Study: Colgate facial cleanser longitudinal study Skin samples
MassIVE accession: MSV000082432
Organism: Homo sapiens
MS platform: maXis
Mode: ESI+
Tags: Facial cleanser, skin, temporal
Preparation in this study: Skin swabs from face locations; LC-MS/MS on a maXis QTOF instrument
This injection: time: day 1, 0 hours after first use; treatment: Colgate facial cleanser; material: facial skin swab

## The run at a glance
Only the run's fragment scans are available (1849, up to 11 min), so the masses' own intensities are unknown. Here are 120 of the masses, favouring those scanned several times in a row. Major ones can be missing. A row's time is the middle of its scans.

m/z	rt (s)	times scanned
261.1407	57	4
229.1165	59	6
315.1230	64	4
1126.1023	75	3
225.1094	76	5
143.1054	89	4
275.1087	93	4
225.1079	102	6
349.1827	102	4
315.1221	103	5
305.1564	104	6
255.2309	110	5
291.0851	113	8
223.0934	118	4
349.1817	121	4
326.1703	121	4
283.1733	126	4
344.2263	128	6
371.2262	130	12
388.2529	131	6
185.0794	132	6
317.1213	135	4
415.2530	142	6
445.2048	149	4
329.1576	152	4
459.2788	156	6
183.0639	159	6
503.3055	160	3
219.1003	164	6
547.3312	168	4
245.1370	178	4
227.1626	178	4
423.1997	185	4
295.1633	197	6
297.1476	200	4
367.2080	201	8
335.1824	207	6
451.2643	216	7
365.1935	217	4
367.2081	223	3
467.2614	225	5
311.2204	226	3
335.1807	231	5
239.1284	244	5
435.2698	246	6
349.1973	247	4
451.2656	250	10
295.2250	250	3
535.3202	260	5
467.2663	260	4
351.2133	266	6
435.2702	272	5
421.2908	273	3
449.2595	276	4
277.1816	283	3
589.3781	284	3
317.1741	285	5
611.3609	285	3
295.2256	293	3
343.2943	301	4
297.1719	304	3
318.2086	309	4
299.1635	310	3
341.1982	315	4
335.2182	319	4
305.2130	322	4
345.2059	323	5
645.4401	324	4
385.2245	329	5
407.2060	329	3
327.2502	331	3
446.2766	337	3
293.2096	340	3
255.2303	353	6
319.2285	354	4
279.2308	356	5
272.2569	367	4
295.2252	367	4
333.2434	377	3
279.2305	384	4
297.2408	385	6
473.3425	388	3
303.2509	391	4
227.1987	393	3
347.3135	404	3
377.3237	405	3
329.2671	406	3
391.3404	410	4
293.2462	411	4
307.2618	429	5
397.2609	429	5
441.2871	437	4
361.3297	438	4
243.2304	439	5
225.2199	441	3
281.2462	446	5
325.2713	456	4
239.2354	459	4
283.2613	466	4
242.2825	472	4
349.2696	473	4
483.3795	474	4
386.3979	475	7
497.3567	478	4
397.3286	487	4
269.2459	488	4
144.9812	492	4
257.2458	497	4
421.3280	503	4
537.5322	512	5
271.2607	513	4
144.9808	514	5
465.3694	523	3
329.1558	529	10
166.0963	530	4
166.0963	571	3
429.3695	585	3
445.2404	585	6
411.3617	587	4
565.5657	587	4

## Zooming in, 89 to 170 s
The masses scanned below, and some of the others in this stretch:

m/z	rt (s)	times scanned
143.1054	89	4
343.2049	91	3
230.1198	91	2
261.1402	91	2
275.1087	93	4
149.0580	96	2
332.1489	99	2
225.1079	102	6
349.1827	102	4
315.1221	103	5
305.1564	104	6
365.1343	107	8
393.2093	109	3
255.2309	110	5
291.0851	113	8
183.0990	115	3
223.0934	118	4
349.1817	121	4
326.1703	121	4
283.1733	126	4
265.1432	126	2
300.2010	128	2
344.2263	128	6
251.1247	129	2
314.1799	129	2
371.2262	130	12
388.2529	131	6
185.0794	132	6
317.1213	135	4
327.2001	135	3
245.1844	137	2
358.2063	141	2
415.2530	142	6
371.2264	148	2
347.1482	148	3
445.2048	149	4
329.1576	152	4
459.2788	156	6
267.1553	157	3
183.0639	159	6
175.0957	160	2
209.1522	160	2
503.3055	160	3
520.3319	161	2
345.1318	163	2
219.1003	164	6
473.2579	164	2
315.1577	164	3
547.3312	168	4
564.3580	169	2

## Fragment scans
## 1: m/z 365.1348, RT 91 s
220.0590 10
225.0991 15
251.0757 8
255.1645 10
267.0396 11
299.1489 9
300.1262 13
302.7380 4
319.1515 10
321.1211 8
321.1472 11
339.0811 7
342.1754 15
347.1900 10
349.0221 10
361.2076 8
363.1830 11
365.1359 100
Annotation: Ion formula probably C20H22NaO5+. Another ion of the same compound would help confirm this.

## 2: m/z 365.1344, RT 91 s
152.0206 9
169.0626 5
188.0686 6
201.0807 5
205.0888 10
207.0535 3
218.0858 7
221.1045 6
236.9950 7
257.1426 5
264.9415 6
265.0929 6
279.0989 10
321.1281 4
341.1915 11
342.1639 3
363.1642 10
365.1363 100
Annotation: Ion formula probably C20H22NaO5+. Another ion of the same compound would help confirm this.

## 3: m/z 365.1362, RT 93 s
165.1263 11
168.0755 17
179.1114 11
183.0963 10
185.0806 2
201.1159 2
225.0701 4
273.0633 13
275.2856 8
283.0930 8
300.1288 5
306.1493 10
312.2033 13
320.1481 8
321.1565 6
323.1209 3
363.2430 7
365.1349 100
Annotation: Ion formula probably C20H22NaO5+. Another ion of the same compound would help confirm this.

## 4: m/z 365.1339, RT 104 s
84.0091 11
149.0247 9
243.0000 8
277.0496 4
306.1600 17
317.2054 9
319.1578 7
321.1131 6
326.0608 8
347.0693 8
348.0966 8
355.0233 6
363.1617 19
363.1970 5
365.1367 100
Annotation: Ion formula probably C20H22NaO5+. Another ion of the same compound would help confirm this.

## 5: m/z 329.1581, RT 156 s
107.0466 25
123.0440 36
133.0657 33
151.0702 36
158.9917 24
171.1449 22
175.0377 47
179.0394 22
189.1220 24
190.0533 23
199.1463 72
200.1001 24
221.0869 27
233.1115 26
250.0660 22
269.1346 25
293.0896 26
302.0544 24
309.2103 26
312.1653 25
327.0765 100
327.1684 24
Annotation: Ion formula probably C16H25O7+. Some main peaks are unassigned, so the spectrum may be mixed.

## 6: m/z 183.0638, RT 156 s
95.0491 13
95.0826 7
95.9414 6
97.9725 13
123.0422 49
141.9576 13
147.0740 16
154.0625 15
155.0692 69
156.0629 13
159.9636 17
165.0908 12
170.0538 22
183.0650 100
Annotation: The ion is C9H11O4+. This scan alone may not settle the call.

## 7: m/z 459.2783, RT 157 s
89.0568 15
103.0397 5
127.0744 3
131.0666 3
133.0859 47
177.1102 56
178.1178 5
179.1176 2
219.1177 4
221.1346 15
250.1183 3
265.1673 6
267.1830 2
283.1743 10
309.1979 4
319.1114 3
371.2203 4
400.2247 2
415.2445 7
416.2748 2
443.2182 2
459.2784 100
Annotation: The ion is C20H43O11+. This scan alone may not settle the call.

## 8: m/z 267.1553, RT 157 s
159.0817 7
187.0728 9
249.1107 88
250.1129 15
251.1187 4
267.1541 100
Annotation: The ion is C13H24NaO4+. This scan alone may not settle the call. Some main peaks are unassigned, so the spectrum may be mixed.

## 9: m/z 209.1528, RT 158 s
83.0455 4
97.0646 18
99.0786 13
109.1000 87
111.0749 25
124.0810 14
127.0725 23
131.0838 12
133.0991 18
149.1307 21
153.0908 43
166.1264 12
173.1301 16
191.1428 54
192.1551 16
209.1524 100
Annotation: C13H21O2+; most likely C13H20O2 as [M+H]+. No structure assigned.
Candidates for C13H20O2 [M+H]+, with the chance of each: 0.38 CC(=O)C=CC12OC1(C)CCCC2(C)C; 0.04 4,5-Dihydro-8,9-dehydrotheaspirone, CC1=CCC2(O1)C(C)CC(=O)CC2(C)C; 0.04 2,2,8,8-tetramethyl-1,7-dioxaspiro[5.5]undeca-3,9-diene, CC1(C)C=CCC2(CC=CC(C)(C)O2)O1; 0.54 none of these
Assigned peaks: 209.1524 precursor; 191.1428 C13H19O+ (H2O lost); 153.0908 C9H13O2+ (C4H8 lost); 109.1000 C8H13+ (C5H8O2 lost); 97.0646 C6H9O+ (C7H12O lost)

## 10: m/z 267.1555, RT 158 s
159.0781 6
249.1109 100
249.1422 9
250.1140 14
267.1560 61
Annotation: The ion is C13H24NaO4+. Some main peaks are unassigned, so the spectrum may be mixed.

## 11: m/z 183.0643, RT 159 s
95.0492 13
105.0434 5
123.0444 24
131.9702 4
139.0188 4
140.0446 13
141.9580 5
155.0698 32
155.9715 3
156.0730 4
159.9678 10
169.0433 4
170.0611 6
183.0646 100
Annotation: Likely Syringaldehyde, COc1cc(C=O)cc(OC)c1O (C9H10O4, [M+H]+). Likely class: Phenols.
Candidates for C9H10O4 [M+H]+, with the chance of each: 0.80 Syringaldehyde, COc1cc(C=O)cc(OC)c1O; 0.20 none of these
Assigned peaks: 183.0646 precursor; 155.0698 C8H11O3+ (CO lost); 123.0444 C7H7O2+ (C2H4O2 lost); 95.0492 C6H7O+ (C3H4O3 lost)

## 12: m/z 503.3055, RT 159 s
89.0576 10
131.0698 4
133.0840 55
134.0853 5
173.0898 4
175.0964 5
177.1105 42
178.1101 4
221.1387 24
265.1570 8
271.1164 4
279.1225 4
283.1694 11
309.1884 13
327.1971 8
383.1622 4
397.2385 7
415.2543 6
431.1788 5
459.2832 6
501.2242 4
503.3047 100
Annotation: The ion is C22H47O12+.

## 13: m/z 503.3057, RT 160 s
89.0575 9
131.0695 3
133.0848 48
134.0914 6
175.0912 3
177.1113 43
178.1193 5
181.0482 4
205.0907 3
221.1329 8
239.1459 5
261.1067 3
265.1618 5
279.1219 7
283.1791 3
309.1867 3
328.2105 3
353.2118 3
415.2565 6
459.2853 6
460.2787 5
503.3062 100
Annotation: Likely undecaethylene glycol, OCCOCCOCCOCCOCCOCCOCCOCCOCCOCCOCCO (C22H46O12, [M+H]+). Likely class: Organooxygen compounds.
Candidates for C22H46O12 [M+H]+, with the chance of each: 0.83 undecaethylene glycol, OCCOCCOCCOCCOCCOCCOCCOCCOCCOCCOCCO; 0.17 none of these
Assigned peaks: 503.3062 precursor; 415.2565 C18H39O10+ from *OCCOCCOCCOCCOCCOCCOCCOCCOCCO; 221.1329 C17H17+; 181.0482 C9H9O4+; 177.1113 C8H17O4+ from *CCOCCOCCOCCO; 133.0848 C6H13O3+ from *CCOCCOCCO; 131.0695 C6H11O3+

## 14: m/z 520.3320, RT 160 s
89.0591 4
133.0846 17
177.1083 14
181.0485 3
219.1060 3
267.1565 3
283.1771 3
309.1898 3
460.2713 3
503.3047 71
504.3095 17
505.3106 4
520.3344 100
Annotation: Comes out with scan 13, and together they fit one molecule, C22H46O12, as [M+H]+ there and [M+NH4]+ here. Likely undecaethylene glycol, OCCOCCOCCOCCOCCOCCOCCOCCOCCOCCOCCO (C22H46O12, [M+NH4]+). Likely class: Organooxygen compounds.
Candidates for C22H46O12 [M+NH4]+, with the chance of each: 0.80 undecaethylene glycol, OCCOCCOCCOCCOCCOCCOCCOCCOCCOCCOCCO; 0.20 none of these
Assigned peaks: 520.3344 precursor; 503.3047 C22H47O12+ (NH3 lost); 460.2713 C19H42NO11+ (C3H8O lost); 267.1565 C15H23O4+; 181.0485 C9H9O4+; 133.0846 C6H13O3+ from *CCOCCOCCO; 89.0591 C4H9O2+ from *CCOCCO

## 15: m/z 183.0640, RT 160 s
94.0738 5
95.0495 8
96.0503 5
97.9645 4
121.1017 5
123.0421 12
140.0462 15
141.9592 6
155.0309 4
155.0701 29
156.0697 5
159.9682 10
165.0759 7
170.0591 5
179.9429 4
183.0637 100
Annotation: The ion is C9H11O4+. This scan alone may not settle the call.

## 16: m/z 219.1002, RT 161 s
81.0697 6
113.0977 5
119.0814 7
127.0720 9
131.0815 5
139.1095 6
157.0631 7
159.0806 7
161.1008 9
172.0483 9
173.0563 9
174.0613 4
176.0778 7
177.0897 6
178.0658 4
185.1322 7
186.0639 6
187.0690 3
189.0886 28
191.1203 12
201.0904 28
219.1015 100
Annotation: The ion is C13H15O3+. This scan alone may not settle the call.

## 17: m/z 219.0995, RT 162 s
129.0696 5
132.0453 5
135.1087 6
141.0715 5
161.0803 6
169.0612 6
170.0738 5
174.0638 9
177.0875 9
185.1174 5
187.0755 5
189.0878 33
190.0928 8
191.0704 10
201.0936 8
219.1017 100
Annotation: The ion is C13H15O3+. This scan alone may not settle the call.

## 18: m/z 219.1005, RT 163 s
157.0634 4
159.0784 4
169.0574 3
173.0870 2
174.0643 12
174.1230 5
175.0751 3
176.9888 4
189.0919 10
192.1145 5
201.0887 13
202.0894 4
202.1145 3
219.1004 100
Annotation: The ion is C13H15O3+. This scan alone may not settle the call.

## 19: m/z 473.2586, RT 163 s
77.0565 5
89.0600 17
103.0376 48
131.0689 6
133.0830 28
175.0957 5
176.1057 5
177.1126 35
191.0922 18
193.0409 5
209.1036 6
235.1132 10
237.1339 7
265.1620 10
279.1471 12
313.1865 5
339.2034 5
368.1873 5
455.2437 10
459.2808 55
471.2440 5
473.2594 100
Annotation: The ion is C20H41O12+.
Assigned peaks: 473.2594 precursor; 339.2034 C15H31O8+ (C5H10O4 lost); 313.1865 C13H29O8+ (C7H12O4 lost); 265.1620 C12H25O6+; 237.1339 C10H21O6+; 235.1132 C17H15O+; 191.0922 C8H15O5+; 177.1126 C8H17O4+; 175.0957 C8H15O4+; 131.0689 C6H11O3+; 103.0376 C4H7O3+; 89.0600 C4H9O2+

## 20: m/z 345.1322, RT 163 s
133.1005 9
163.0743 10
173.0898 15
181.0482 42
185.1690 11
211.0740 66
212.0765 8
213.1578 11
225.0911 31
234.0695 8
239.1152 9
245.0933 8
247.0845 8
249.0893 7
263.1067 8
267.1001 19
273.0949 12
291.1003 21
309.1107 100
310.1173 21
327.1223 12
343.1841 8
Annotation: C19H21O6+; most likely C19H20O6 as [M+H]+. No structure assigned.
Assigned peaks: 327.1223 C19H19O5+ (H2O lost); 309.1107 C19H17O4+ (2 H2O lost); 291.1003 C19H15O3+ (3 H2O lost); 267.1001 C17H15O3+ (C2H6O3 lost); 263.1067 C18H15O2+; 249.0893 C17H13O2+; 225.0911 C15H13O2+ (C4H8O4 lost); 211.0740 C14H11O2+ (C5H10O4 lost); 181.0482 C9H9O4+ (C10H12O2 lost); 163.0743 C10H11O2+ (C9H10O4 lost); 133.1005 C10H13+

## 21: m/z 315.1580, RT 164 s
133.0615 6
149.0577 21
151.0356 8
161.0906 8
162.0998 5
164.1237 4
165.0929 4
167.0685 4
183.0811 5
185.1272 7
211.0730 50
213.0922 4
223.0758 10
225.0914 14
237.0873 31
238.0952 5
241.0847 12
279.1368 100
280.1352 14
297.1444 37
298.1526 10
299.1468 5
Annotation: The ion is C19H23O4+. This scan alone may not settle the call.

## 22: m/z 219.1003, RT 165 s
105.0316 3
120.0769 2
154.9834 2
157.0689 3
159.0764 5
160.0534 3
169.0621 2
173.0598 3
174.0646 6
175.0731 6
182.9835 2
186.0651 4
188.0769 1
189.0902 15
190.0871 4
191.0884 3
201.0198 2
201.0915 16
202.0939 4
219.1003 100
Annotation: The ion is C13H15O3+. This scan alone may not settle the call.

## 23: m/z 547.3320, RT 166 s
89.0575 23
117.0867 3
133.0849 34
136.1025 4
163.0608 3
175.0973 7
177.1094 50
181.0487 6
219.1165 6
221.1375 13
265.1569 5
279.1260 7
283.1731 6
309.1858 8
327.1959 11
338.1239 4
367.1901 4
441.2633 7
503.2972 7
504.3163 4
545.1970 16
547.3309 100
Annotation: The ion is C24H51O13+. This scan alone may not settle the call.

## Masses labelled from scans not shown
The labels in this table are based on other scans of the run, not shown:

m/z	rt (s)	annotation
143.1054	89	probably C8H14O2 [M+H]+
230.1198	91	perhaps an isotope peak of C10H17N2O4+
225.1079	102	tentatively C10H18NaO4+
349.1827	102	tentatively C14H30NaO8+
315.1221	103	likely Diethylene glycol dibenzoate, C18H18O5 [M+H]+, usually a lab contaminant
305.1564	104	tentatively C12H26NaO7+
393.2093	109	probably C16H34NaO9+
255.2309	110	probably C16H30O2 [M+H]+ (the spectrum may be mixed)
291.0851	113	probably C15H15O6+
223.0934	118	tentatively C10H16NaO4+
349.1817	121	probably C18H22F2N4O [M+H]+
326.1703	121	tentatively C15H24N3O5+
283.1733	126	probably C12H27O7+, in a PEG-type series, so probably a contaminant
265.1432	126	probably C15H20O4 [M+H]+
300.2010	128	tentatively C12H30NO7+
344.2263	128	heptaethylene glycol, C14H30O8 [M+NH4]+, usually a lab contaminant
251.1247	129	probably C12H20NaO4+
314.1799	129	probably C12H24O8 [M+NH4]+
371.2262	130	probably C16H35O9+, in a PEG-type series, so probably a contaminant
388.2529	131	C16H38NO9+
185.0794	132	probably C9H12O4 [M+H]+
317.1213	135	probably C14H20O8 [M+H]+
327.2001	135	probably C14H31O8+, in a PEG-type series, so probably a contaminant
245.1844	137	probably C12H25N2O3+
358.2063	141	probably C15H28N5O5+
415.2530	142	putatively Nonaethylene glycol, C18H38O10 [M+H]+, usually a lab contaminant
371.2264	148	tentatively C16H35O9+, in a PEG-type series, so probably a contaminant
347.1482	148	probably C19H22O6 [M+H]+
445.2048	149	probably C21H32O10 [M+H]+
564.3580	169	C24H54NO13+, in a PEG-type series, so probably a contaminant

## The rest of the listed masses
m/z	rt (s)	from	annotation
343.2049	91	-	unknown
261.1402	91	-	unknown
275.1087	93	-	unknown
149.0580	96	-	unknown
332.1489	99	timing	probably [M+NH4]+ of the molecule that gives 315.1221 (likely Diethylene glycol dibenzoate), usually a lab contaminant
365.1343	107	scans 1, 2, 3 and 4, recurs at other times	tentatively C20H22NaO5+ (perhaps background, or a peak's tail)
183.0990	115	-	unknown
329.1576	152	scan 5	tentatively C16H25O7+ (the spectrum may be mixed)
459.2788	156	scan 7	probably C20H43O11+, in a PEG-type series, so probably a contaminant
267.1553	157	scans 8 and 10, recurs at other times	probably C13H24NaO4+ (the spectrum may be mixed) (perhaps background, or a peak's tail)
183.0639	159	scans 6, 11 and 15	likely Syringaldehyde, C9H10O4 [M+H]+
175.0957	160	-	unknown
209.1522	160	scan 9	probably C13H20O2 [M+H]+
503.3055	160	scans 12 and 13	likely undecaethylene glycol, C22H46O12 [M+H]+, usually a lab contaminant
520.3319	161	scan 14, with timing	probably [M+NH4]+ of the molecule that gives 503.3055 (likely undecaethylene glycol), usually a lab contaminant
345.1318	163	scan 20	probably C19H20O6 [M+H]+
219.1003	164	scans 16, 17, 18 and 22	probably C13H15O3+
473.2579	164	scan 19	C20H41O12+
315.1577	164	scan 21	probably C19H23O4+
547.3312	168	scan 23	probably C24H51O13+, in a PEG-type series, so probably a contaminant

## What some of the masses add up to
- At 103 s, 2 masses probably come from one molecule, likely Diethylene glycol dibenzoate (C18H18O5), usually a lab contaminant: 315.1221 [M+H]+ and 332.1489 [M+NH4]+.
- At 160 s, 2 masses probably come from one molecule, likely undecaethylene glycol (C22H46O12), usually a lab contaminant: 503.3055 [M+H]+ and 520.3319 [M+NH4]+.